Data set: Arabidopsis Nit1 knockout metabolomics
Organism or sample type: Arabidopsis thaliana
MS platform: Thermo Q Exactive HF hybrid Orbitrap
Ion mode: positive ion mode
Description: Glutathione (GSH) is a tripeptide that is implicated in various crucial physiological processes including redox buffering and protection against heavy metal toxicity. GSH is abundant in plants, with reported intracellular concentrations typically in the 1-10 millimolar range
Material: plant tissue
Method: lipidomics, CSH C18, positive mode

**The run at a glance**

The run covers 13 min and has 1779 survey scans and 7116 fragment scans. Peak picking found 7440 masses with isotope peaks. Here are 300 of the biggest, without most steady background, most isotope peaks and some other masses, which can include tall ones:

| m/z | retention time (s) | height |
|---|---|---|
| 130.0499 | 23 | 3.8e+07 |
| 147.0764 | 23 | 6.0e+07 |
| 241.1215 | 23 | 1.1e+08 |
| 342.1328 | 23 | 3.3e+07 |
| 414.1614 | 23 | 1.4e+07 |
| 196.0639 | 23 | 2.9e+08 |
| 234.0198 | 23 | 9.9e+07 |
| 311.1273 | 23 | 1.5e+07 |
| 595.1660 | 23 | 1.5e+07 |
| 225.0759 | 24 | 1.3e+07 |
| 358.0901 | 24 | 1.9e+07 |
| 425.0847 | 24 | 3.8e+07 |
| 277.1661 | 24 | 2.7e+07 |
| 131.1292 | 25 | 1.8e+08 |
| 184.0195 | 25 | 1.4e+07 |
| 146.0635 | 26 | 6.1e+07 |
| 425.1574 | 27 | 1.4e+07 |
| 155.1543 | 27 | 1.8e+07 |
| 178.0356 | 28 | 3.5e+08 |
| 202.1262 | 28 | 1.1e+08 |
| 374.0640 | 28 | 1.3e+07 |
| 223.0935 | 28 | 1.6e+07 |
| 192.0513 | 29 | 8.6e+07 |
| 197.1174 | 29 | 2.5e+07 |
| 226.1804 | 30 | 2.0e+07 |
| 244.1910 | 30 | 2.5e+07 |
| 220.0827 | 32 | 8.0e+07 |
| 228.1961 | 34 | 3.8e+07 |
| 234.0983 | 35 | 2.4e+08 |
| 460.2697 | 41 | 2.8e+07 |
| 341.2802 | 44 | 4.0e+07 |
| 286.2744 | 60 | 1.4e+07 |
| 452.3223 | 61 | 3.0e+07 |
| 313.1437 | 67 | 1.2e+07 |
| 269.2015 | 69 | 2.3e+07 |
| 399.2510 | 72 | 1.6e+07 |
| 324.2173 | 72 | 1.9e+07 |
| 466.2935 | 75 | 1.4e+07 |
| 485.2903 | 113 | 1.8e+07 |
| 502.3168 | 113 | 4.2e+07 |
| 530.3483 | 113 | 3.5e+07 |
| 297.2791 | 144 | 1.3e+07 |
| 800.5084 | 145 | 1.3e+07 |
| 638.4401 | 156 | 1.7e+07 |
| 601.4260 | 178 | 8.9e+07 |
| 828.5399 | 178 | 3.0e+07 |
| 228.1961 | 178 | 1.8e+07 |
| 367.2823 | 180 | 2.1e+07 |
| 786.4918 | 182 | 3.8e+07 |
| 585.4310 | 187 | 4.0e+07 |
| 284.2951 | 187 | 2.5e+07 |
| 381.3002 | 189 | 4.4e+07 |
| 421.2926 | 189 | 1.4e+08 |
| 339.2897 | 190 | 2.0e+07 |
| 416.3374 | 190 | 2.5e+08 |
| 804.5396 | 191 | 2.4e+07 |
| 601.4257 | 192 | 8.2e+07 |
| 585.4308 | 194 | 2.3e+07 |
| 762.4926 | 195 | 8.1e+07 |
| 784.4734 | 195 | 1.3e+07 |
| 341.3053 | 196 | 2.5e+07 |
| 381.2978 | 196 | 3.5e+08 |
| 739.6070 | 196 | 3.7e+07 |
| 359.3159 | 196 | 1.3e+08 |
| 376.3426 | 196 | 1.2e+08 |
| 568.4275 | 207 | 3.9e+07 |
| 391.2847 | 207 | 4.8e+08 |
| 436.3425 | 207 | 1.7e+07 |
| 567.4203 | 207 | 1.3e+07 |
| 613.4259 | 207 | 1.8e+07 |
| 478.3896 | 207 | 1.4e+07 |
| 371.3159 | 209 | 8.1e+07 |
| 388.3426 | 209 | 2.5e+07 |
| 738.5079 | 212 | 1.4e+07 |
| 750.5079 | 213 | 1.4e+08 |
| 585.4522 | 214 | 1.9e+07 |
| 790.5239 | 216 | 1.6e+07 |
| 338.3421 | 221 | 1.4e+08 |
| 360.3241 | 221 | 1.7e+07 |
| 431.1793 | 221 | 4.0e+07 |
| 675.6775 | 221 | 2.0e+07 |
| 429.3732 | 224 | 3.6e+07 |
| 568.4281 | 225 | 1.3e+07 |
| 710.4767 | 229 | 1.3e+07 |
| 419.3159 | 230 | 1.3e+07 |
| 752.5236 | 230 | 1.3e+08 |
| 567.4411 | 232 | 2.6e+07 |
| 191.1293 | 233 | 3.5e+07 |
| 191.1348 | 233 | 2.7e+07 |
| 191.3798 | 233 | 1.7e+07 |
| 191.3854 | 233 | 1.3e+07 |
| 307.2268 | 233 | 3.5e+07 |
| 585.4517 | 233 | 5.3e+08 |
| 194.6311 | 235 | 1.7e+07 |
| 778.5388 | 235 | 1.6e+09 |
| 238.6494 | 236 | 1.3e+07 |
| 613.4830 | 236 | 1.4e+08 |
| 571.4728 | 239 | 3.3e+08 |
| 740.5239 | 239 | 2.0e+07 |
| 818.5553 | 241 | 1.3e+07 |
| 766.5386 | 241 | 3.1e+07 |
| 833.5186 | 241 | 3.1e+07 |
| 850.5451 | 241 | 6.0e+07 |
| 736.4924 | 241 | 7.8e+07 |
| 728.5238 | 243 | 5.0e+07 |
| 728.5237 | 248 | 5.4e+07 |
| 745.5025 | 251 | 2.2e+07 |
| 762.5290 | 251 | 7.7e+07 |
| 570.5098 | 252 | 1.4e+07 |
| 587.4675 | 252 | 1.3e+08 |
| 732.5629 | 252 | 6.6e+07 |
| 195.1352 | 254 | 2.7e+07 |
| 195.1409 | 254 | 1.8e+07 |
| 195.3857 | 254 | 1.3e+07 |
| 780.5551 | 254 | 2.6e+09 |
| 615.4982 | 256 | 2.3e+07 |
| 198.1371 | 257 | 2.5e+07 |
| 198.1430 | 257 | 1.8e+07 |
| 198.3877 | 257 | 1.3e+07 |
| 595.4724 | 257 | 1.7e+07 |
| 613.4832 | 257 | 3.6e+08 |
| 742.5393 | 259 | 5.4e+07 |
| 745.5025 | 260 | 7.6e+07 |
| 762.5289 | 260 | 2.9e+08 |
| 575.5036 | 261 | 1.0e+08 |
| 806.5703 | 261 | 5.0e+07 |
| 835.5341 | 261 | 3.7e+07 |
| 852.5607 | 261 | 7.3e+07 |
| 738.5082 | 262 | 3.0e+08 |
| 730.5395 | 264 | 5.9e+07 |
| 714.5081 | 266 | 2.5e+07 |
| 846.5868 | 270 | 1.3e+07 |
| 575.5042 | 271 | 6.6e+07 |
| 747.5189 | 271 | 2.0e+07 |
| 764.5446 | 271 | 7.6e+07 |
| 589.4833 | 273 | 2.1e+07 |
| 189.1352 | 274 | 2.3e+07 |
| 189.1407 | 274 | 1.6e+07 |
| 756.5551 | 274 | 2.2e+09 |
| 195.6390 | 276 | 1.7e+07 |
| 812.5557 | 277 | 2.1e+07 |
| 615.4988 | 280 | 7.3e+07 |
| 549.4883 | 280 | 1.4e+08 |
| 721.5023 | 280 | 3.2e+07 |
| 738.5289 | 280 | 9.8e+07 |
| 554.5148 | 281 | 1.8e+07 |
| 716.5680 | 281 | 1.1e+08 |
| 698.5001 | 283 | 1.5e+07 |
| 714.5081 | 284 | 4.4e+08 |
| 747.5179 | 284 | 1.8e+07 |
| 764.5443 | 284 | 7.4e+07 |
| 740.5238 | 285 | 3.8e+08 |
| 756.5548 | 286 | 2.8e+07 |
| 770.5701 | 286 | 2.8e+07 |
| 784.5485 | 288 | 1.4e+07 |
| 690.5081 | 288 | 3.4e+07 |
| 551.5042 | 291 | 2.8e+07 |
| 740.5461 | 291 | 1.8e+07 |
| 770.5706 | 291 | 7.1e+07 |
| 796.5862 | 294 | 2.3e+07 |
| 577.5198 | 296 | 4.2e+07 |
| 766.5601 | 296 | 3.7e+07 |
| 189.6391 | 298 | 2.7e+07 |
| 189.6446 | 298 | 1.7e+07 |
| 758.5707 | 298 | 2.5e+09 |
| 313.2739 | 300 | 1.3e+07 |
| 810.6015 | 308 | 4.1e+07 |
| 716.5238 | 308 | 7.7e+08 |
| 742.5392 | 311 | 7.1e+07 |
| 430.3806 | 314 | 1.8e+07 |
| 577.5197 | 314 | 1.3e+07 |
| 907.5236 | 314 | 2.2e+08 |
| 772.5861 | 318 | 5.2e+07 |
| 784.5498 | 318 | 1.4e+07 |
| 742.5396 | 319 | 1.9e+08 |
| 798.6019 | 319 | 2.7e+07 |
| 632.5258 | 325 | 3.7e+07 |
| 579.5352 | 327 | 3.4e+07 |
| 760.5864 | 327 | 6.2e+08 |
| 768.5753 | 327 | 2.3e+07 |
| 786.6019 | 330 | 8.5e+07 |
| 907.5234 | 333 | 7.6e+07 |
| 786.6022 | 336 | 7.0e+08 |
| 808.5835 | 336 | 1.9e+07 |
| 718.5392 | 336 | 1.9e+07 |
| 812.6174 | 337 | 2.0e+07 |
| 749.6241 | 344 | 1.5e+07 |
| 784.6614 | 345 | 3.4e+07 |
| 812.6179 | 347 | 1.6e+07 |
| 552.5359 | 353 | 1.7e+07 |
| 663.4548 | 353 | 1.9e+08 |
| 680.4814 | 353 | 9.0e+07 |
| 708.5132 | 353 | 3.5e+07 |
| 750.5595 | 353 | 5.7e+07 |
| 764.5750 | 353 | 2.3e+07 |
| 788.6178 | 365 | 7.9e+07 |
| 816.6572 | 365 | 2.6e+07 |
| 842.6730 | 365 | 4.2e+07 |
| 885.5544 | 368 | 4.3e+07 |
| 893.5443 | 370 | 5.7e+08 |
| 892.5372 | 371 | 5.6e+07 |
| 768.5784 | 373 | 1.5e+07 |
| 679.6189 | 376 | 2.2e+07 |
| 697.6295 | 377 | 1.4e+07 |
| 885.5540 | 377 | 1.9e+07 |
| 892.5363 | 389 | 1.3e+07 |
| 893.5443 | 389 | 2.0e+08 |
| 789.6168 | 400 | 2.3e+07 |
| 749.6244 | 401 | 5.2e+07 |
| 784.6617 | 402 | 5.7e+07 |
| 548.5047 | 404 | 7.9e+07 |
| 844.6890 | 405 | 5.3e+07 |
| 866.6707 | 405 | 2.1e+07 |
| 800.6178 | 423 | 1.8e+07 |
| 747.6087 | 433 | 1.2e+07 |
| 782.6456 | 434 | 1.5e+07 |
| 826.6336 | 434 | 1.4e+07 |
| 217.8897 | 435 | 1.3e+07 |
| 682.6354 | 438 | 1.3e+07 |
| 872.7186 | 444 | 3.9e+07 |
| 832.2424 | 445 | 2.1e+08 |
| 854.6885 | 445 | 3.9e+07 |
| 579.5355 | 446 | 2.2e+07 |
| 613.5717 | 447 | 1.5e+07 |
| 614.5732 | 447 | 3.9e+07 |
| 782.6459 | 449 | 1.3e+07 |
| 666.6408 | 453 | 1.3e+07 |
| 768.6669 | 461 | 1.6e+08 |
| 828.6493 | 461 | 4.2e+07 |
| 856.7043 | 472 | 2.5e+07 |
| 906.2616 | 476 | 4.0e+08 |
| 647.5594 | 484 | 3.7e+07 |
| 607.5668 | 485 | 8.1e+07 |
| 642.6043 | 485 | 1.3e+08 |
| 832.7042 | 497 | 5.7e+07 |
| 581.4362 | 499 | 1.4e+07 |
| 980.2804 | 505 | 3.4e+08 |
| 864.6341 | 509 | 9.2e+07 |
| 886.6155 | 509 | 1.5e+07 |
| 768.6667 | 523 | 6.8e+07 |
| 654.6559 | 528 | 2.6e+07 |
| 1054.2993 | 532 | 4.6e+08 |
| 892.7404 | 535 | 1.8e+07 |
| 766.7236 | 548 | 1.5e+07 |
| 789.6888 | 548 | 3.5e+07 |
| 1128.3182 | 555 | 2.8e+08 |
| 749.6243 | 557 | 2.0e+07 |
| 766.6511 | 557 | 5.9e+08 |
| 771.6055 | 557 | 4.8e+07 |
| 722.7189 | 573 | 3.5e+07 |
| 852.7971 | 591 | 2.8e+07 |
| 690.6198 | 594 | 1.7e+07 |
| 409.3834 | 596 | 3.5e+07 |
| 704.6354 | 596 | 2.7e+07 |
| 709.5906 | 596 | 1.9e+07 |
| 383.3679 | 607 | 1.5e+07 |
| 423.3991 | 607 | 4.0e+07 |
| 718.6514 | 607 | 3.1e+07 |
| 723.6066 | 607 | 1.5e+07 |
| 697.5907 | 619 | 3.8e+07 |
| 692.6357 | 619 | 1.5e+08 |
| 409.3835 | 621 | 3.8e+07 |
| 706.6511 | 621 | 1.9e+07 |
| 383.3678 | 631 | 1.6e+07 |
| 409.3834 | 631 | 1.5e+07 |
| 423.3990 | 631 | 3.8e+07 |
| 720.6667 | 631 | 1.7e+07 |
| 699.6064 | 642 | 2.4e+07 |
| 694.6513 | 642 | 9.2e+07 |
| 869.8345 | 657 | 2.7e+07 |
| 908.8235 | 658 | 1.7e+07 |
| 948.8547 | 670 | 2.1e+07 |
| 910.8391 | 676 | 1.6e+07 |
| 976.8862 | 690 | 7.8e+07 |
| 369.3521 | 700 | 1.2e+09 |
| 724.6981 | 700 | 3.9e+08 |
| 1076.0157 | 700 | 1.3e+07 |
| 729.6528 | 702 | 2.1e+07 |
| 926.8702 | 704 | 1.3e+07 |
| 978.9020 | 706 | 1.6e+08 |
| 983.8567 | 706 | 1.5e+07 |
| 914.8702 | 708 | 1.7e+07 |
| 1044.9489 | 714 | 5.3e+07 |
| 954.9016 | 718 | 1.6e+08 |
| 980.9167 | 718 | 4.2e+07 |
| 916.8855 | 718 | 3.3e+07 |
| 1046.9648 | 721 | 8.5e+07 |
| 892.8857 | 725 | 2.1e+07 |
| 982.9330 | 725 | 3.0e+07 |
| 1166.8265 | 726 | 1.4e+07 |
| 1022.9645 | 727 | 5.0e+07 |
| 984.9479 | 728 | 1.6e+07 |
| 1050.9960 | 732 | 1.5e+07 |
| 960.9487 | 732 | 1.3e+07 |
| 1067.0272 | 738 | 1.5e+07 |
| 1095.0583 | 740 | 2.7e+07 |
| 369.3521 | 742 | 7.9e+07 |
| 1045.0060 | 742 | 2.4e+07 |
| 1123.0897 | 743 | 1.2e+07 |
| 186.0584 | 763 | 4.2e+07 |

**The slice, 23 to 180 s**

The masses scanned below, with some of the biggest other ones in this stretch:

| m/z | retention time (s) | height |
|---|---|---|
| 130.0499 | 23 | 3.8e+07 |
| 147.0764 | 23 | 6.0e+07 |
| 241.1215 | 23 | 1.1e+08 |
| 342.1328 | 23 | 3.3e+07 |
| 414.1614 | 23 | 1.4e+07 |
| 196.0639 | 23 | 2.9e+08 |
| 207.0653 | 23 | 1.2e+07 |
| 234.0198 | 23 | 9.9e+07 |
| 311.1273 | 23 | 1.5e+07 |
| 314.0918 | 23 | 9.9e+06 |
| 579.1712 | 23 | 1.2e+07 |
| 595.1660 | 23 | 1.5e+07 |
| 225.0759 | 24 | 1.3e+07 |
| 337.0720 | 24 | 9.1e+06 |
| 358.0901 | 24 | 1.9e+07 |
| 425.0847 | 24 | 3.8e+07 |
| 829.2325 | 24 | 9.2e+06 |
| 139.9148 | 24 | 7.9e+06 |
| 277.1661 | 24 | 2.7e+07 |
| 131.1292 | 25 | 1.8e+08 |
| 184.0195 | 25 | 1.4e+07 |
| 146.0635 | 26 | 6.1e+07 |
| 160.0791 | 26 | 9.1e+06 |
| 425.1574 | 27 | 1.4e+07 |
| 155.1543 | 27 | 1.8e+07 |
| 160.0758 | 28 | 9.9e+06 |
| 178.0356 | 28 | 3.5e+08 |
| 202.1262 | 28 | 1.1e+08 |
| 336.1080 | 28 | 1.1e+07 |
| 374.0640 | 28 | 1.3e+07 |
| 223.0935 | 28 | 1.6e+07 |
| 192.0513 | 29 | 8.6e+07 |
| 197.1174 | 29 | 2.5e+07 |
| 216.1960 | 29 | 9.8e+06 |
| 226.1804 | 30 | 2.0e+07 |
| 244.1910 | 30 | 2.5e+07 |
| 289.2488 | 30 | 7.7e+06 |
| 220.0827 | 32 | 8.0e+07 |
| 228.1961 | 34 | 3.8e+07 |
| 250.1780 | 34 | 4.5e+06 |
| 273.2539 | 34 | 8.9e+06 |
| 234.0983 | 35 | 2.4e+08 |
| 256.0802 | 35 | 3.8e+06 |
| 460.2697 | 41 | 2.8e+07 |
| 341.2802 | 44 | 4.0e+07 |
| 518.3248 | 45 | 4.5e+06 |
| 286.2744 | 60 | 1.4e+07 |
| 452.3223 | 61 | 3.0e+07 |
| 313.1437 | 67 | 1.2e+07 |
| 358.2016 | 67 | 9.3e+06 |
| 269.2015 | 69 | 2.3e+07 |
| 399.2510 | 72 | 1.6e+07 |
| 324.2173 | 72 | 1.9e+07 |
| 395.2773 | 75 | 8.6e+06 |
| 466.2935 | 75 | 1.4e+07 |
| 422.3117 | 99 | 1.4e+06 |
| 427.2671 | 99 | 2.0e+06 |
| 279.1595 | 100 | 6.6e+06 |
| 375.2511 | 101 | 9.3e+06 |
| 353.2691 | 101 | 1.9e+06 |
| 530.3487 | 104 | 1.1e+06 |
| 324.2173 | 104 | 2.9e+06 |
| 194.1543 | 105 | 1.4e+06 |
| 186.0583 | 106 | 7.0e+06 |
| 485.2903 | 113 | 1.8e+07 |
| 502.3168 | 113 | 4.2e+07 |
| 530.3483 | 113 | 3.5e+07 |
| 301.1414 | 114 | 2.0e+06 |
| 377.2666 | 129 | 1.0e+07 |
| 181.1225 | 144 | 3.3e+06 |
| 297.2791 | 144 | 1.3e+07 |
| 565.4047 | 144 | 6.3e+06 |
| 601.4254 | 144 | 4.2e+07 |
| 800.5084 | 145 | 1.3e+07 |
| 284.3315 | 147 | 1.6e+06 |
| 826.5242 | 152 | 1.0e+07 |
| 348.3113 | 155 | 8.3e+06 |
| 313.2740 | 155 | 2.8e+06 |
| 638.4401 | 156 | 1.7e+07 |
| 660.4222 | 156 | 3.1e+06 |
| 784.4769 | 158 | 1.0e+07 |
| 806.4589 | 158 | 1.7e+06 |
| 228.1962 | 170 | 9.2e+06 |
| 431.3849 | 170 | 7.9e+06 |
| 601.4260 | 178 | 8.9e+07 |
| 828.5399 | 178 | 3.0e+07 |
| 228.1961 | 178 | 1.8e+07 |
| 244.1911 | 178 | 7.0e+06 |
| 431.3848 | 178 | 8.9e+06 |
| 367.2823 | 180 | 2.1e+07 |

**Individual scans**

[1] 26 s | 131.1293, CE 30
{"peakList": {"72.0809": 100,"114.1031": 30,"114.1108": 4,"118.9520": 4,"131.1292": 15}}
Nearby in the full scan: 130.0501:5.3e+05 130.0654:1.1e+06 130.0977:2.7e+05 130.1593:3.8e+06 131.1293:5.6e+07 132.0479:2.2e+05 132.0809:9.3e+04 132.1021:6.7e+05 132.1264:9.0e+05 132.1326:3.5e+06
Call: Tentatively Agmatine, N=C(N)NCCCCN or a related isomer (C5H14N4, [M+H]+). Likely class: Organonitrogen compounds.
Peak assignments: 72.0809 = C4H10N+ (CH5N3 lost); 114.1031 = C5H12N3+ (NH3 lost); 131.1292 = C5H15N4+ (precursor)
Candidates for C5H14N4 [M+H]+, with the chance of each: Agmatine, N=C(N)NCCCCN 0.47; 4-(Aminobutyl)guanidine, CCCC(N)NC(=N)N 0.05; something else 0.48

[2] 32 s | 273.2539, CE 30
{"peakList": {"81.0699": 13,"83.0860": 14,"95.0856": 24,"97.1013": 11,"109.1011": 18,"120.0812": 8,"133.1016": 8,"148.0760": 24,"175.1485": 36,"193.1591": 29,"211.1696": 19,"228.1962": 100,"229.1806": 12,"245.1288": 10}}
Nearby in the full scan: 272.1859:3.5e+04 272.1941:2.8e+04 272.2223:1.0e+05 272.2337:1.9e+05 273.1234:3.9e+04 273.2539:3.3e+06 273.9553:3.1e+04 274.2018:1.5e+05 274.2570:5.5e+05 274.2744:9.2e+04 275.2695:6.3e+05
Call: Tentative composition C15H33N2O2+. Another ion of the same compound would help confirm this.
Peak assignments: 81.0699 = C6H9+; 83.0860 = C6H11+ (C9H22N2O2 lost); 95.0856 = C7H11+; 97.1013 = C7H13+ (C8H20N2O2 lost); 109.1011 = C8H13+; 120.0812 = C8H10N+; 133.1016 = C10H13+; 228.1962 = C13H26NO2+ (C2H7N lost)

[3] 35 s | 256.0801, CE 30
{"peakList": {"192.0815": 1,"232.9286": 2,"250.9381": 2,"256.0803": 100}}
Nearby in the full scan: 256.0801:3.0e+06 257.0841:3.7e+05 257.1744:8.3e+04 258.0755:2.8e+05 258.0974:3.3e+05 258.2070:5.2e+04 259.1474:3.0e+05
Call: Ion formula C10H19NNaOS2+; adduct and structure open. Another ion of the same compound would help confirm this.

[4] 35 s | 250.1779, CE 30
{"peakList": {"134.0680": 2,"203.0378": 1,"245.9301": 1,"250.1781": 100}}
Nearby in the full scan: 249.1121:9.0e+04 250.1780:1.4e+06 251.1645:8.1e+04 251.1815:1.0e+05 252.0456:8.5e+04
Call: Ion formula C13H25NNaO2+; adduct and structure open. Another ion of the same compound would help confirm this.

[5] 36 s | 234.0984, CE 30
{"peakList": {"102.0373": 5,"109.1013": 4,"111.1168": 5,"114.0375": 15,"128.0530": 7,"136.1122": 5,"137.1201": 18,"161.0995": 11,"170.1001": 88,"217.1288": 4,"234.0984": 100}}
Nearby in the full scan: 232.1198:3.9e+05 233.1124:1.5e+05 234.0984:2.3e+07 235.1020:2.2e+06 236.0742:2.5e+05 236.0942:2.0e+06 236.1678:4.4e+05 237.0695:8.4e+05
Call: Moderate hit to 1-isothiocyanato-8-methanesulfinyloctane, CS(=O)CCCCCCCCN=C=S; C10H19NOS2 as [M+H]+. The formula is firmer than the structure. Belongs to Organosulfur compounds / Sulfoxides.
Peak assignments: 114.0375 = C5H8NS+ (C5H12OS lost); 128.0530 = C6H10NS+ (C4H10OS lost); 136.1122 = C9H14N+; 161.0995 = C8H17OS+ (C2H3NS lost); 170.1001 = C9H16NS+ (CH4OS lost); 234.0984 = C10H20NOS2+ (precursor)

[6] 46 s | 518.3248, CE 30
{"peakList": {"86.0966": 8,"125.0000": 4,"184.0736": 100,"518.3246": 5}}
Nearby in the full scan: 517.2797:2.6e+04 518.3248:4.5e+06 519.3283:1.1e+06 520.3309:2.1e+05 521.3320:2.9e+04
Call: Ion C26H49NO7P+, likely [M+H]+ of C26H48NO7P; structure open. Likely class: Glycerophospholipids.
Peak assignments: 86.0966 = C5H12N+; 184.0736 = C5H15NO4P+; 518.3246 = C26H49NO7P+ (precursor)

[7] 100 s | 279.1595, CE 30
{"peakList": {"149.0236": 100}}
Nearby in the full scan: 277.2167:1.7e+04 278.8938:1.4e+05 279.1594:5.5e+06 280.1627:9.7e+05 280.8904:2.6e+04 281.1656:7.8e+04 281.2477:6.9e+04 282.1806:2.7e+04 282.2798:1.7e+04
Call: Tentatively Dibutyl phthalate, CCCCOC(=O)c1ccccc1C(=O)OCCCC or a related isomer (C16H22O4, [M+H]+). Likely class: Benzene and substituted derivatives.
Peak assignments: 149.0236 = C8H5O3+ (C8H18O lost)
Candidates for C16H22O4 [M+H]+, with the chance of each: Dibutyl phthalate, CCCCOC(=O)c1ccccc1C(=O)OCCCC 0.48; Diisobutyl phthalate, CC(C)COC(=O)c1ccccc1C(=O)OCC(C)C 0.06; Octyl hydrogen phthalate, CCCCCCCCOC(=O)c1ccccc1C(=O)O 0.05; something else 0.41

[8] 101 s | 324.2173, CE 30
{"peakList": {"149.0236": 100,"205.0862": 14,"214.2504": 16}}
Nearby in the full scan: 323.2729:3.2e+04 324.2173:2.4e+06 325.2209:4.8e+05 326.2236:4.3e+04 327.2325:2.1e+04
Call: Tentatively 2-O-(3-methylbutyl) 1-O-pentyl benzene-1,2-dicarboxylate, CCCCCOC(=O)c1ccccc1C(=O)OCCC(C)C or a related isomer (C18H26O4, [M+NH4]+). Likely class: Benzene and substituted derivatives.
Peak assignments: 149.0236 = C8H5O3+

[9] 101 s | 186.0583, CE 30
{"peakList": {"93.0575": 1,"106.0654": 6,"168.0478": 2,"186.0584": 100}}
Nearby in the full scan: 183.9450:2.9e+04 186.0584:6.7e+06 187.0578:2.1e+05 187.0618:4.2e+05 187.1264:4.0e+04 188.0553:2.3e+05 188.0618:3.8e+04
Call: Tentative composition C8H12NO2S+. This spectrum alone may not be enough to confirm it.
Peak assignments: 93.0575 = C6H7N+•; 106.0654 = C7H8N+ (CH4O2S lost); 168.0478 = C8H10NOS+ (H2O lost); 186.0584 = C8H12NO2S+ (precursor)

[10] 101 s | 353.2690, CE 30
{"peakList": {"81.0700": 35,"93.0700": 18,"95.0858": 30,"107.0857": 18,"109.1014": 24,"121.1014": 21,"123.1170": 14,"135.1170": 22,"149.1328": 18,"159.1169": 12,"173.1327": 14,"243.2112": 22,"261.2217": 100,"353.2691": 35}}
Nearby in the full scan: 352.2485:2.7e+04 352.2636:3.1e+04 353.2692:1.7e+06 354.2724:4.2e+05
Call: Tentatively the lipid MG 18:3 (C21H36O4, [M+H]+).
Peak assignments: 81.0700 = C6H9+; 93.0700 = C7H9+; 95.0858 = C7H11+; 107.0857 = C8H11+; 109.1014 = C8H13+; 123.1170 = C9H15+; 135.1170 = C10H15+; 149.1328 = C11H17+; 159.1169 = C12H15+; 173.1327 = C13H17+; 243.2112 = C18H27+; 261.2217 = C18H29O+ (C3H8O3 lost); 353.2691 = C21H37O4+ (precursor)

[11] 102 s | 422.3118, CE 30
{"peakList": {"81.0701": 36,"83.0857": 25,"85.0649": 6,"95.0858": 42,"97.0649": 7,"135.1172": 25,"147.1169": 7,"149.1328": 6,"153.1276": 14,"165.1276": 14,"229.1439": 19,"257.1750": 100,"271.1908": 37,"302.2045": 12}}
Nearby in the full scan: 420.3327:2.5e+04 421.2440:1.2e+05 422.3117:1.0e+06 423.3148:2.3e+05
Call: Tentative composition C21H44NO7+. Another ion of the same compound would help confirm this.
Peak assignments: 81.0701 = C6H9+; 83.0857 = C6H11+; 85.0649 = C5H9O+; 95.0858 = C7H11+; 97.0649 = C6H9O+; 135.1172 = C10H15+; 147.1169 = C11H15+; 149.1328 = C11H17+; 153.1276 = C10H17O+; 165.1276 = C11H17O+; 229.1439 = C12H21O4+

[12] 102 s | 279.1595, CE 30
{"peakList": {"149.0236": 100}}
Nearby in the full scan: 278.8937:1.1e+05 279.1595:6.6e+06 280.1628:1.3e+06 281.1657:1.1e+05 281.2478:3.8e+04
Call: Tentatively Dibutyl phthalate, CCCCOC(=O)c1ccccc1C(=O)OCCCC or a related isomer (C16H22O4, [M+H]+). Likely class: Benzene and substituted derivatives.
Peak assignments: 149.0236 = C8H5O3+ (C8H18O lost)
Candidates for C16H22O4 [M+H]+, with the chance of each: Dibutyl phthalate, CCCCOC(=O)c1ccccc1C(=O)OCCCC 0.48; Diisobutyl phthalate, CC(C)COC(=O)c1ccccc1C(=O)OCC(C)C 0.08; Octyl hydrogen phthalate, CCCCCCCCOC(=O)c1ccccc1C(=O)O 0.05; MEHP, CCCCC(CC)COC(=O)c1ccccc1C(=O)O 0.04; something else 0.35

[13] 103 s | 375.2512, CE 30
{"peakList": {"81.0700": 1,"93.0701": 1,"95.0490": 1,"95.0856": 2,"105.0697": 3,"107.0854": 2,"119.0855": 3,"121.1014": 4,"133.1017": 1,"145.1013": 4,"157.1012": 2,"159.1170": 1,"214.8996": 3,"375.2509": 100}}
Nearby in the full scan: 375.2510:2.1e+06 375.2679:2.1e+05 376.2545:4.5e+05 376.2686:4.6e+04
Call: Comes out with scan 10, and the two masses fit one molecule, C21H36O4, as [M+H]+ there and [M+Na]+ here. That would make the ion C21H36NaO4+.
Peak assignments: 81.0700 = C6H9+; 93.0701 = C7H9+; 95.0490 = C6H7O+; 95.0856 = C7H11+; 105.0697 = C8H9+; 107.0854 = C8H11+; 119.0855 = C9H11+; 133.1017 = C10H13+; 145.1013 = C11H13+; 157.1012 = C12H13+; 159.1170 = C12H15+; 375.2509 = C21H36NaO4+ (precursor)
Candidates for C21H36O4 [M+Na]+, with the chance of each: COC1CCC23CCC(C)C(C)(C(O)CC(C)(CCO)C(=O)C2C)C13 0.15; CC(O)C1(O)CCC2C3CCC4CC(O)CCC4(C)C3C(O)CC21C 0.04; something else 0.81

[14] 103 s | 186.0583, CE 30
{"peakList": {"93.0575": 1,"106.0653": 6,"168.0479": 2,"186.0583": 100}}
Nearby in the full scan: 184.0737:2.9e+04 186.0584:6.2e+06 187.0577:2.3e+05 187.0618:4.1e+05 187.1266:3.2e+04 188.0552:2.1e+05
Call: Tentative composition C8H12NO2S+. This spectrum alone may not be enough to confirm it.
Peak assignments: 93.0575 = C6H7N+•; 106.0653 = C7H8N+ (CH4O2S lost); 168.0479 = C8H10NOS+ (H2O lost); 186.0583 = C8H12NO2S+ (precursor)

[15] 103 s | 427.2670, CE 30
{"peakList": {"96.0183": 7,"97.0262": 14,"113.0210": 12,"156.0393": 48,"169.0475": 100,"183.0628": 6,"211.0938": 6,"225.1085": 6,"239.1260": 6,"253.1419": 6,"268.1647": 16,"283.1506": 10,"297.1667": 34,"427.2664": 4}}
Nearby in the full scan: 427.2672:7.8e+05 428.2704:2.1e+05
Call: Ion C21H40NaO7+, likely [M+Na]+ of C21H40O7; structure open.
Peak assignments: 97.0262 = C3H6NaO2+; 113.0210 = C3H6NaO3+; 169.0475 = C6H10NaO4+; 183.0628 = C7H12NaO4+; 211.0938 = C9H16NaO4+; 239.1260 = C11H20NaO4+ (C10H20O3 lost); 253.1419 = C12H22NaO4+ (C9H18O3 lost); 297.1667 = C14H26NaO5+ (C7H14O2 lost); 427.2664 = C21H40NaO7+ (precursor)

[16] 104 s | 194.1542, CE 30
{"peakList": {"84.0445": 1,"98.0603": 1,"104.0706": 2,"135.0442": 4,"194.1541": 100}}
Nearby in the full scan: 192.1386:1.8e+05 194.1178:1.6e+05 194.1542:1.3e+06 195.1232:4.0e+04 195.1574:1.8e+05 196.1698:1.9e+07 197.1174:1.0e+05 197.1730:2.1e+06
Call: Tentative composition C12H20NO+. This spectrum alone may not be enough to confirm it.

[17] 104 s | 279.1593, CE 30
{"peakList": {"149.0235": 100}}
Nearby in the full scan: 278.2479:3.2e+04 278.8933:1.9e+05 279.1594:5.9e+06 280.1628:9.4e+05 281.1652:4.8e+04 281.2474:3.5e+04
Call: Tentatively Dibutyl phthalate, CCCCOC(=O)c1ccccc1C(=O)OCCCC or a related isomer (C16H22O4, [M+H]+). Likely class: Benzene and substituted derivatives.
Peak assignments: 149.0235 = C8H5O3+ (C8H18O lost)
Candidates for C16H22O4 [M+H]+, with the chance of each: Dibutyl phthalate, CCCCOC(=O)c1ccccc1C(=O)OCCCC 0.47; Diisobutyl phthalate, CC(C)COC(=O)c1ccccc1C(=O)OCC(C)C 0.06; Octyl hydrogen phthalate, CCCCCCCCOC(=O)c1ccccc1C(=O)O 0.04; Butyl isobutyl phthalate, CCCCOC(=O)c1ccccc1C(=O)OCC(C)C 0.03; something else 0.40

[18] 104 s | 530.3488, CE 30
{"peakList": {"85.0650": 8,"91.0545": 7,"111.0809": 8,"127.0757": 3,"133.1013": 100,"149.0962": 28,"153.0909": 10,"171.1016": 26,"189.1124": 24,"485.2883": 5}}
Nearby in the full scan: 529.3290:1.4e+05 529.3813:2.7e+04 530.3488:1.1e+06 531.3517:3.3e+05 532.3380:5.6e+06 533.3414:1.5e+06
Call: Ion C31H48NO6+, likely [M+NH4]+ of C31H44O6; structure open. Likely class: Benzene and substituted derivatives.
Peak assignments: 85.0650 = C5H9O+; 91.0545 = C7H7+; 111.0809 = C7H11O+; 133.1013 = C10H13+; 149.0962 = C10H13O+; 153.0909 = C9H13O2+; 171.1016 = C9H15O3+; 189.1124 = C9H17O4+

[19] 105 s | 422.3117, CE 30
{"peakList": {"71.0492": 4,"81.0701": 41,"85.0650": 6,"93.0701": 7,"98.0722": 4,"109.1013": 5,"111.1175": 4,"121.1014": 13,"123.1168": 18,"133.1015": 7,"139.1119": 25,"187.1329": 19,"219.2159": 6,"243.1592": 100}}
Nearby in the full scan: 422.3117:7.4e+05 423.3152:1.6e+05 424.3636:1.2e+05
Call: Appears at about the same time as scan 15, and the two masses fit one molecule, C21H40O7, as [M+Na]+ there and [M+NH4]+ here. So this ion is probably C21H44NO7+.
Peak assignments: 71.0492 = C4H7O+; 81.0701 = C6H9+; 85.0650 = C5H9O+; 93.0701 = C7H9+; 109.1013 = C8H13+; 111.1175 = C8H15+; 123.1168 = C9H15+; 133.1015 = C10H13+; 139.1119 = C9H15O+; 187.1329 = C10H19O3+

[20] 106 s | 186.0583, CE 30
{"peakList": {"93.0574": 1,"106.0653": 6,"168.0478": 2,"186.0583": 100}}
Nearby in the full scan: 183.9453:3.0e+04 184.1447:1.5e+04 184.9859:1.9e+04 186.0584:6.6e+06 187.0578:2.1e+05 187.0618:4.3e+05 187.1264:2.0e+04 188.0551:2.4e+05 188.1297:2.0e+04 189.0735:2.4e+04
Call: Tentative composition C8H12NO2S+. This spectrum alone may not be enough to confirm it.
Peak assignments: 93.0574 = C6H7N+•; 106.0653 = C7H8N+ (CH4O2S lost); 168.0478 = C8H10NOS+ (H2O lost); 186.0583 = C8H12NO2S+ (precursor)

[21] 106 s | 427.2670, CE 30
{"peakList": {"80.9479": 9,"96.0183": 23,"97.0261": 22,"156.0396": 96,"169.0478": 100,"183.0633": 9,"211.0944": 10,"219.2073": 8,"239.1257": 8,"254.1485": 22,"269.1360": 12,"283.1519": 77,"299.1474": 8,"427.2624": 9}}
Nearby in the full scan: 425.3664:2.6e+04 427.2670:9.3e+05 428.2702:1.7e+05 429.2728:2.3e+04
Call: Ion C21H40NaO7+, likely [M+Na]+ of C21H40O7; structure open.
Peak assignments: 97.0261 = C3H6NaO2+; 169.0478 = C6H10NaO4+; 183.0633 = C7H12NaO4+; 211.0944 = C9H16NaO4+; 239.1257 = C11H20NaO4+ (C10H20O3 lost); 269.1360 = C12H22NaO5+ (C9H18O2 lost); 283.1519 = C13H24NaO5+ (C8H16O2 lost); 299.1474 = C13H24NaO6+ (C8H16O lost); 427.2624 = C21H40NaO7+ (precursor)

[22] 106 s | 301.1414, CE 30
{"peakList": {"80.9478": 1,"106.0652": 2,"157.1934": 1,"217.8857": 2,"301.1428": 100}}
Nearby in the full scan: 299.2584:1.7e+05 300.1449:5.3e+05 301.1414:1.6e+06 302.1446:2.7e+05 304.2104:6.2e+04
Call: Ion formula C16H22NaO4+; adduct and structure open. Another ion of the same compound would help confirm this.

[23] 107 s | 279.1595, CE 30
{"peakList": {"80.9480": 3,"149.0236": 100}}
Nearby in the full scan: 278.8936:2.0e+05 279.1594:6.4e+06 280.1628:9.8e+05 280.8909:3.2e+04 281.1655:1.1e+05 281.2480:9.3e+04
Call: Tentatively Dibutyl phthalate, CCCCOC(=O)c1ccccc1C(=O)OCCCC or a related isomer (C16H22O4, [M+H]+). Likely class: Benzene and substituted derivatives.
Peak assignments: 149.0236 = C8H5O3+ (C8H18O lost)
Candidates for C16H22O4 [M+H]+, with the chance of each: Dibutyl phthalate, CCCCOC(=O)c1ccccc1C(=O)OCCCC 0.41; Diisobutyl phthalate, CC(C)COC(=O)c1ccccc1C(=O)OCC(C)C 0.05; Octyl hydrogen phthalate, CCCCCCCCOC(=O)c1ccccc1C(=O)O 0.04; something else 0.50

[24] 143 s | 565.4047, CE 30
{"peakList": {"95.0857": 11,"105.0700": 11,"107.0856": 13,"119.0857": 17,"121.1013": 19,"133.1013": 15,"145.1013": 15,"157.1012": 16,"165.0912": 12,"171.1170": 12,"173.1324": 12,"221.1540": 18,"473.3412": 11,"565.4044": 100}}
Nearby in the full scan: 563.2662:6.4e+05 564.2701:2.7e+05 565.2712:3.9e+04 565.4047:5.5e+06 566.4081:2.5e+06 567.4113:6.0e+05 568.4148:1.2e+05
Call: Ion formula C40H53O2+; adduct and structure open. Likely class: Prenol lipids.
Peak assignments: 95.0857 = C7H11+; 105.0700 = C8H9+; 107.0856 = C8H11+; 119.0857 = C9H11+; 133.1013 = C10H13+; 145.1013 = C11H13+; 157.1012 = C12H13+; 165.0912 = C10H13O2+; 171.1170 = C13H15+; 173.1324 = C13H17+; 221.1540 = C14H21O2+; 473.3412 = C33H45O2+ (C7H8 lost); 565.4044 = C40H53O2+ (precursor)

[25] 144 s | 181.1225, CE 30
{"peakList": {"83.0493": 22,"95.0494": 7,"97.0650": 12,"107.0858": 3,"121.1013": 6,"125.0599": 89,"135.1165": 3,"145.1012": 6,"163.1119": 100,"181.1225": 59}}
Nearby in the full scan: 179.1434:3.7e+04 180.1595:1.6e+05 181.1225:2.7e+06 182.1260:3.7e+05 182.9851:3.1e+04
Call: Ion formula C11H17O2+; adduct and structure open.
Peak assignments: 83.0493 = C5H7O+ (C6H10O lost); 95.0494 = C6H7O+ (C5H10O lost); 97.0650 = C6H9O+ (C5H8O lost); 125.0599 = C7H9O2+ (C4H8 lost); 145.1012 = C11H13+ (2 H2O lost); 163.1119 = C11H15O+ (H2O lost); 181.1225 = C11H17O2+ (precursor)

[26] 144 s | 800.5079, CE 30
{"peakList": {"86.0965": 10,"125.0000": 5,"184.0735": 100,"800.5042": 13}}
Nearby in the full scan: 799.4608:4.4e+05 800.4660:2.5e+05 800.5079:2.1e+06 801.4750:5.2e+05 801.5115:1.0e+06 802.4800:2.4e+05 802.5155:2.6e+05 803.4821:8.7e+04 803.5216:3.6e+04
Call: Ion formula C42H75NO11P+; adduct and structure open.
Peak assignments: 86.0965 = C5H12N+; 125.0000 = C2H6O4P+; 184.0735 = C5H15NO4P+; 800.5042 = C42H75NO11P+ (precursor)

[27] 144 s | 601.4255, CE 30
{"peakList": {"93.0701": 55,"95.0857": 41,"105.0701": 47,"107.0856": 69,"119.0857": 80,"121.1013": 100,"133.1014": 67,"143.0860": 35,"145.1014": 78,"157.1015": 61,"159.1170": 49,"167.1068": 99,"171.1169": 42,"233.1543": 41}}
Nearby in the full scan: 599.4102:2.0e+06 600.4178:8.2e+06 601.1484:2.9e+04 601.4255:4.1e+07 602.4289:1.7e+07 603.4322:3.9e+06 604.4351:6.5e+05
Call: Ion formula C40H57O4+; adduct and structure open. Likely class: Prenol lipids.
Peak assignments: 93.0701 = C7H9+; 95.0857 = C7H11+; 105.0701 = C8H9+; 107.0856 = C8H11+; 119.0857 = C9H11+; 133.1014 = C10H13+; 143.0860 = C11H11+; 145.1014 = C11H13+; 157.1015 = C12H13+; 159.1170 = C12H15+; 167.1068 = C10H15O2+; 171.1169 = C13H15+; 233.1543 = C15H21O2+

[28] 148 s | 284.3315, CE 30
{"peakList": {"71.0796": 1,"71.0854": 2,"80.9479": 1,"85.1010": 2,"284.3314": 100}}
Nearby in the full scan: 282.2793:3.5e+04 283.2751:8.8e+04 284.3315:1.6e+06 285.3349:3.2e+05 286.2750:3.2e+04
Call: Ion formula C19H42N+; adduct and structure open. Likely class: Organonitrogen compounds.
Peak assignments: 71.0854 = C5H11+; 85.1010 = C6H13+ (C13H29N lost); 284.3314 = C19H42N+ (precursor)

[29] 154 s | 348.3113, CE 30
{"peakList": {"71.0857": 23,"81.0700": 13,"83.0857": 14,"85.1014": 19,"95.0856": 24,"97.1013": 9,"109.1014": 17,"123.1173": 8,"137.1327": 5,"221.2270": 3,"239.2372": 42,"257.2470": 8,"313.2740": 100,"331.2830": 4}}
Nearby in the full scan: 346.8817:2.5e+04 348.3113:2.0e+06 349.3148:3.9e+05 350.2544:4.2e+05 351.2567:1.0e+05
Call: [M+NH4]+ of MG 16:0, C19H38O4; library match, given at the level the spectrum supports. Compound class: monoacylglycerol.
Peak assignments: 71.0857 = C5H11+; 81.0700 = C6H9+; 83.0857 = C6H11+; 85.1014 = C6H13+; 95.0856 = C7H11+; 97.1013 = C7H13+; 109.1014 = C8H13+; 123.1173 = C9H15+; 137.1327 = C10H17+; 221.2270 = C16H29+; 239.2372 = C16H31O+; 257.2470 = C16H33O2+ (C3H9NO2 lost); 313.2740 = C19H37O3+ (H2O + NH3 lost)

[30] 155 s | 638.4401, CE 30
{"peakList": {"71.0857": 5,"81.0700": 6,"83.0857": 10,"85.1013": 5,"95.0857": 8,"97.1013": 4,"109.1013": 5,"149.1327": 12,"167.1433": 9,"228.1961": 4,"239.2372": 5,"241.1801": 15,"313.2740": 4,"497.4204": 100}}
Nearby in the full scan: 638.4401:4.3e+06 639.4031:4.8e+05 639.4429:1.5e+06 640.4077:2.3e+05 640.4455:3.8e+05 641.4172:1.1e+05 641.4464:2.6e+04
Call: Ion formula C32H65NO9P+; adduct and structure open. Likely class: Glycerophospholipids.
Peak assignments: 71.0857 = C5H11+; 81.0700 = C6H9+; 83.0857 = C6H11+; 85.1013 = C6H13+; 95.0857 = C7H11+; 97.1013 = C7H13+; 109.1013 = C8H13+; 149.1327 = C11H17+; 167.1433 = C11H19O+; 228.1961 = C13H26NO2+; 239.2372 = C16H31O+; 241.1801 = C14H25O3+; 313.2740 = C19H37O3+; 497.4204 = C30H57O5+ (C2H8NO4P lost)

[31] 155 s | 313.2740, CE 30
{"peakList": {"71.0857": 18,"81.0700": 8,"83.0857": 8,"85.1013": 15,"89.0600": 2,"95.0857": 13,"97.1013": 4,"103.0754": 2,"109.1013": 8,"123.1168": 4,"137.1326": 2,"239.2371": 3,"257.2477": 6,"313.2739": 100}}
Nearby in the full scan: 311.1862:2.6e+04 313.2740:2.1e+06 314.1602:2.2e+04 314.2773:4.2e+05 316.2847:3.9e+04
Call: Ion formula C19H37O3+; adduct and structure open. Likely class: Glycerolipids.
Peak assignments: 71.0857 = C5H11+; 81.0700 = C6H9+; 83.0857 = C6H11+; 85.1013 = C6H13+; 95.0857 = C7H11+; 97.1013 = C7H13+; 103.0754 = C5H11O2+; 109.1013 = C8H13+; 123.1168 = C9H15+ (C10H22O3 lost); 137.1326 = C10H17+ (C9H20O3 lost); 239.2371 = C16H31O+ (C3H6O2 lost); 257.2477 = C16H33O2+ (C3H4O lost); 313.2739 = C19H37O3+ (precursor)

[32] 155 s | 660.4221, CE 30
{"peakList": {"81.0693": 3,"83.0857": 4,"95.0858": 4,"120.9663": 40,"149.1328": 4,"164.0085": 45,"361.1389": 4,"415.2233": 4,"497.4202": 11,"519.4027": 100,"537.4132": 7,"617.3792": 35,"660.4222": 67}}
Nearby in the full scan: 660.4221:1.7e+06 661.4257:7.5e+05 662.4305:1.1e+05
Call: Tentatively the lipid PE 27:0;O (C32H64NO9P, [M+Na]+).
Peak assignments: 83.0857 = C6H11+; 95.0858 = C7H11+; 149.1328 = C11H17+; 164.0085 = C2H8NNaO4P+; 497.4202 = C30H57O5+ (C2H7NNaO4P lost); 519.4027 = C30H56NaO5+ (C2H8NO4P lost); 537.4132 = C30H58NaO6+ (C2H6NO3P lost); 617.3792 = C30H59NaO9P+ (C2H5N lost); 660.4222 = C32H64NNaO9P+ (precursor)

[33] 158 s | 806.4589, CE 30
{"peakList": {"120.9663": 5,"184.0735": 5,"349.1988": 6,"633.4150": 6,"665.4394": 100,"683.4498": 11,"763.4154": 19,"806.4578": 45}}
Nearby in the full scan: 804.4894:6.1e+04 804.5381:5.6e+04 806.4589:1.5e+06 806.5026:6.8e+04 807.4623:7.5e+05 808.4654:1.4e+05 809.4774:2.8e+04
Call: Ion C41H70NNaO11P+, likely [M+Na]+ of C41H70NO11P; structure open. Likely class: Glycerophospholipids.
Peak assignments: 349.1988 = C18H30NaO5+; 665.4394 = C39H62NaO7+ (C2H8NO4P lost); 763.4154 = C39H65NaO11P+ (C2H5N lost); 806.4578 = C41H70NNaO11P+ (precursor)
Candidates for C41H70NO11P [M+Na]+, with the chance of each: CCCCCC=CCC=CCC=CCCCCC(=O)OC(COC(=O)CC=CCC1C(O)CC(O)C1C=CC(O)CCCCC)COP(=O)(O)OCCN 0.12; CCC=CCC=CCC=CCCCCCCCC(=O)OCC(COP(=O)(O)OCCN)OC(=O)CC=CCC1C(O)CC(O)C1C=CC(O)CCCCC 0.07; something else 0.81

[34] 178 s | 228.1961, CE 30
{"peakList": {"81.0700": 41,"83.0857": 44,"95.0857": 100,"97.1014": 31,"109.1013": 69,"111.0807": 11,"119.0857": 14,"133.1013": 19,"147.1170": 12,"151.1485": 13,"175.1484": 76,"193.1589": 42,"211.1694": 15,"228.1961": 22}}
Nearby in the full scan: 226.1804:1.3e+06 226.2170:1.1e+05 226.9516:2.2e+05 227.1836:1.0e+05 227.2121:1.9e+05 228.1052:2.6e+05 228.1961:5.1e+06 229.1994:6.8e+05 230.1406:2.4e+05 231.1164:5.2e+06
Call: Ion formula C13H26NO2+; adduct and structure open. Likely class: Fatty Acyls.
Peak assignments: 81.0700 = C6H9+ (C7H17NO2 lost); 83.0857 = C6H11+ (C7H15NO2 lost); 95.0857 = C7H11+ (C6H15NO2 lost); 97.1014 = C7H13+ (C6H13NO2 lost); 109.1013 = C8H13+ (C5H13NO2 lost); 111.0807 = C7H11O+ (C6H15NO lost); 119.0857 = C9H11+; 133.1013 = C10H13+; 147.1170 = C11H15+; 151.1485 = C11H19+ (C2H7NO2 lost); 175.1484 = C13H19+ (2 H2O + NH3 lost); 193.1589 = C13H21O+ (H2O + NH3 lost); 211.1694 = C13H23O2+ (NH3 lost); 228.1961 = C13H26NO2+ (precursor)

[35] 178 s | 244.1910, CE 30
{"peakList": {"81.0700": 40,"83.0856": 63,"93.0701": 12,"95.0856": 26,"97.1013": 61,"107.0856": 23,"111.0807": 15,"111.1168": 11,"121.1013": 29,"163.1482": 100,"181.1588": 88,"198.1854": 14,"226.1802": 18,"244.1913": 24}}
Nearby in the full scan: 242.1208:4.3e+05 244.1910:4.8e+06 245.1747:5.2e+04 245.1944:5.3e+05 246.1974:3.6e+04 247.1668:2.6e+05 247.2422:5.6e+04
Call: Ion formula C13H26NO3+; adduct and structure open.
Peak assignments: 81.0700 = C6H9+ (C7H17NO3 lost); 83.0856 = C6H11+ (C7H15NO3 lost); 93.0701 = C7H9+; 95.0856 = C7H11+ (C6H15NO3 lost); 97.1013 = C7H13+ (C6H13NO3 lost); 107.0856 = C8H11+; 111.0807 = C7H11O+ (C6H15NO2 lost); 111.1168 = C8H15+ (C5H11NO3 lost); 163.1482 = C12H19+; 181.1588 = C12H21O+ (CH5NO2 lost); 198.1854 = C12H24NO+ (CH2O2 lost); 226.1802 = C13H24NO2+ (H2O lost); 244.1913 = C13H26NO3+ (precursor)

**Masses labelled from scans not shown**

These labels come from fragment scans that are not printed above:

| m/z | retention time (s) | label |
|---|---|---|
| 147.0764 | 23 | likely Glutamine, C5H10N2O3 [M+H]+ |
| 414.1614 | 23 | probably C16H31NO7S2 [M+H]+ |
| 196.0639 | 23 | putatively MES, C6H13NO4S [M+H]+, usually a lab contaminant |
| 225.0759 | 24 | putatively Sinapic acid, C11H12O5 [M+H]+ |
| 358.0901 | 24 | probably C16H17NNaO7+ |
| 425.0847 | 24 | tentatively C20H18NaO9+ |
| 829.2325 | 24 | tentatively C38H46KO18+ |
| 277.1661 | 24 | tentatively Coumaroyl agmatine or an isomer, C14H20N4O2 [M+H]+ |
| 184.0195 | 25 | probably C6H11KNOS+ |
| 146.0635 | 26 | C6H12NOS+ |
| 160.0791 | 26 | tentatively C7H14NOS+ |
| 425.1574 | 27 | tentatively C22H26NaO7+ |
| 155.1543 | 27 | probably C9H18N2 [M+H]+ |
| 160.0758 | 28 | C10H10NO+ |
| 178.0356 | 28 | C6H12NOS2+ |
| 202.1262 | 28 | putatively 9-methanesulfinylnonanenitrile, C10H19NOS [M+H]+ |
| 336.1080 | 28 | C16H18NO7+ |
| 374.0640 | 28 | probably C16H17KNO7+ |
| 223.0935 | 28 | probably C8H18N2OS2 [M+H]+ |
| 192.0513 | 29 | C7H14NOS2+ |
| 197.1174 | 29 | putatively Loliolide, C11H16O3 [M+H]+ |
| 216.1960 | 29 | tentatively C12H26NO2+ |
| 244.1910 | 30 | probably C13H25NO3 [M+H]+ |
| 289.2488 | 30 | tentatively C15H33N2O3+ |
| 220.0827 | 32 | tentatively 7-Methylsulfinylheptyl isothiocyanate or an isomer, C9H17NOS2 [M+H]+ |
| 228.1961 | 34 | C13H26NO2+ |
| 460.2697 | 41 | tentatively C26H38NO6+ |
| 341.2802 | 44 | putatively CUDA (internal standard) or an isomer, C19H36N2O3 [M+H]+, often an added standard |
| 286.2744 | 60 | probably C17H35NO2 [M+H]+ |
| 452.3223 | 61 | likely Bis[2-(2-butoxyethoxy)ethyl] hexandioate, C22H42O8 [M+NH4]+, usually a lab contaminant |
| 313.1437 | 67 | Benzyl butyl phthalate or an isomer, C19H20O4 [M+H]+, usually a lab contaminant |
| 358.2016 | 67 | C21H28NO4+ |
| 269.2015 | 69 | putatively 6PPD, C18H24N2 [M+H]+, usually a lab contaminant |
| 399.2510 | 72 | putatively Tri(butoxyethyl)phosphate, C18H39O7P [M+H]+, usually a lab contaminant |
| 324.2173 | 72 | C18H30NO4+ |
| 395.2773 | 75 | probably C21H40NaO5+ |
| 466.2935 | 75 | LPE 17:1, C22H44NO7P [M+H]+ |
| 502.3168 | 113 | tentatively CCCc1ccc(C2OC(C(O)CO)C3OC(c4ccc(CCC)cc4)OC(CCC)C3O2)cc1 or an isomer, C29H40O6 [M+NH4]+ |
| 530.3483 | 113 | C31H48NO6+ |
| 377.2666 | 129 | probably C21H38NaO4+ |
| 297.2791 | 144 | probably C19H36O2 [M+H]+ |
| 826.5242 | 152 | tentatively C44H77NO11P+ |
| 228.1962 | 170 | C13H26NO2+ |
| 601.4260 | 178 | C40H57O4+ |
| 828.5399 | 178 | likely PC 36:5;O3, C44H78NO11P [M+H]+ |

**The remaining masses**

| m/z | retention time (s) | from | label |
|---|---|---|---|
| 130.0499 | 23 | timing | probably [M+H-NH3]+ of the molecule that gives 147.0764 (likely Glutamine) |
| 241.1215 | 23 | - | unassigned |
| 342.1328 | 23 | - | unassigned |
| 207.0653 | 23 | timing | probably [M+H-H2O]+ of the molecule that gives 225.0759 (putatively Sinapic acid) |
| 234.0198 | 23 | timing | probably [M+K]+ of the molecule that gives 196.0639 (putatively MES), usually a lab contaminant |
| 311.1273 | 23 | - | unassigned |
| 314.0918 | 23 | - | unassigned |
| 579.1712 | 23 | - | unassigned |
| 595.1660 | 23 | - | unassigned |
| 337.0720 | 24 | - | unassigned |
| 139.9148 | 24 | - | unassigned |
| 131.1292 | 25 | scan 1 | tentatively Agmatine or an isomer, C5H14N4 [M+H]+ |
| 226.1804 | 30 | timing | probably [M+H-H2O]+ of the molecule that gives 244.1910 (C13H25NO3) |
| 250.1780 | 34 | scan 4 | probably C13H25NNaO2+ |
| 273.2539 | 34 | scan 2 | tentatively C15H33N2O2+ |
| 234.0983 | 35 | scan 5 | tentatively 1-isothiocyanato-8-methanesulfinyloctane or an isomer, C10H19NOS2 [M+H]+ |
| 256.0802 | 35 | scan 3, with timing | probably [M+Na]+ of the molecule that gives 234.0983 (tentatively 1-isothiocyanato-8-methanesulfinyloctane or an isomer) |
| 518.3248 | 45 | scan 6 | probably C26H48NO7P [M+H]+ |
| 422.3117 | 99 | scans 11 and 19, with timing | probably [M+NH4]+ of the molecule that gives 427.2671 (C21H40O7) |
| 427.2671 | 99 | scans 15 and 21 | probably C21H40O7 [M+Na]+ |
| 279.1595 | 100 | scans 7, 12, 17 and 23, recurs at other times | tentatively Dibutyl phthalate or an isomer, C16H22O4 [M+H]+, usually a lab contaminant (perhaps background, or a peak's tail) |
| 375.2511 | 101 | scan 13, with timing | probably [M+Na]+ of the molecule that gives 353.2691 (tentatively MG 18:3) |
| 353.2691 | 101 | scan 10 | tentatively MG 18:3, C21H36O4 [M+H]+ |
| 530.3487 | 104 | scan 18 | probably C31H44O6 [M+NH4]+ |
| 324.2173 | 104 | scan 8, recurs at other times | tentatively 2-O-(3-methylbutyl) 1-O-pentyl benzene-1,2-dicarboxylate or an isomer, C18H26O4 [M+NH4]+, usually a lab contaminant (perhaps background, or a peak's tail) |
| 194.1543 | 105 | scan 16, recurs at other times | tentatively C12H20NO+ (perhaps background, or a peak's tail) |
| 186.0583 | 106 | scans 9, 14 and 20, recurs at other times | tentatively C8H12NO2S+ (perhaps background, or a peak's tail) |
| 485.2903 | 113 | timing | probably [M+H]+ of the molecule that gives 502.3168 (C29H40O6) |
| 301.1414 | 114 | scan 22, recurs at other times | probably C16H22NaO4+ (perhaps background, or a peak's tail) |
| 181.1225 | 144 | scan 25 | C11H17O2+ |
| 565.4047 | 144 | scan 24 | C40H53O2+ |
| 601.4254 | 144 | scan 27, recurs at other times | C40H57O4+ (perhaps background, or a peak's tail) |
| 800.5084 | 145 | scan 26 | C42H75NO11P+ |
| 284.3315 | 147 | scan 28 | C19H42N+ |
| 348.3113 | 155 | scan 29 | putatively MG 16:0, C19H38O4 [M+NH4]+ |
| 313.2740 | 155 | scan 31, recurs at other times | C19H37O3+ (perhaps background, or a peak's tail) |
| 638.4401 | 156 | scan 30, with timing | probably [M+H]+ of the molecule that gives 660.4222 (tentatively PE 27:0;O) |
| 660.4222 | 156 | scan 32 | tentatively PE 27:0;O, C32H64NO9P [M+Na]+ |
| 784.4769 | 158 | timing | probably [M+H]+ of the molecule that gives 806.4589 (C41H70NO11P) |
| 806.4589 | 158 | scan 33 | probably C41H70NO11P [M+Na]+ |
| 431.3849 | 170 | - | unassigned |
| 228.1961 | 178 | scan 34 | C13H26NO2+ |
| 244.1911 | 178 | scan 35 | C13H26NO3+ |
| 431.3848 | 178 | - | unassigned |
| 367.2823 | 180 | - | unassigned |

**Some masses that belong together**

- At 23 s, 2 masses probably come from one molecule, likely Glutamine (C5H10N2O3): 147.0764 [M+H]+ and 130.0499 [M+H-NH3]+.
- At 23 s, 2 masses probably come from one molecule, putatively MES (C6H13NO4S), usually a lab contaminant: 196.0639 [M+H]+ and 234.0198 [M+K]+.
- At 24 s, 2 masses probably come from one molecule, putatively Sinapic acid (C11H12O5): 225.0759 [M+H]+ and 207.0653 [M+H-H2O]+.
- At 30 s, 2 masses probably come from one molecule, C13H25NO3: 244.1910 [M+H]+ and 226.1804 [M+H-H2O]+.
- At 35 s, 2 masses probably come from one molecule, tentatively 1-isothiocyanato-8-methanesulfinyloctane or an isomer (C10H19NOS2): 234.0983 [M+H]+ and 256.0802 [M+Na]+.
- At 99 s, 2 masses probably come from one molecule, C21H40O7: 427.2671 [M+Na]+ and 422.3117 [M+NH4]+.
- At 101 s, 2 masses probably come from one molecule, tentatively MG 18:3 (C21H36O4): 353.2691 [M+H]+ and 375.2511 [M+Na]+.
- At 113 s, 2 masses probably come from one molecule, tentatively CCCc1ccc(C2OC(C(O)CO)C3OC(c4ccc(CCC)cc4)OC(CCC)C3O2)cc1 or an isomer (C29H40O6): 502.3168 [M+NH4]+ and 485.2903 [M+H]+.
- At 156 s, 2 masses probably come from one molecule, tentatively PE 27:0;O (C32H64NO9P): 660.4222 [M+Na]+ and 638.4401 [M+H]+.
- At 158 s, 2 masses probably come from one molecule, C41H70NO11P: 806.4589 [M+Na]+ and 784.4769 [M+H]+.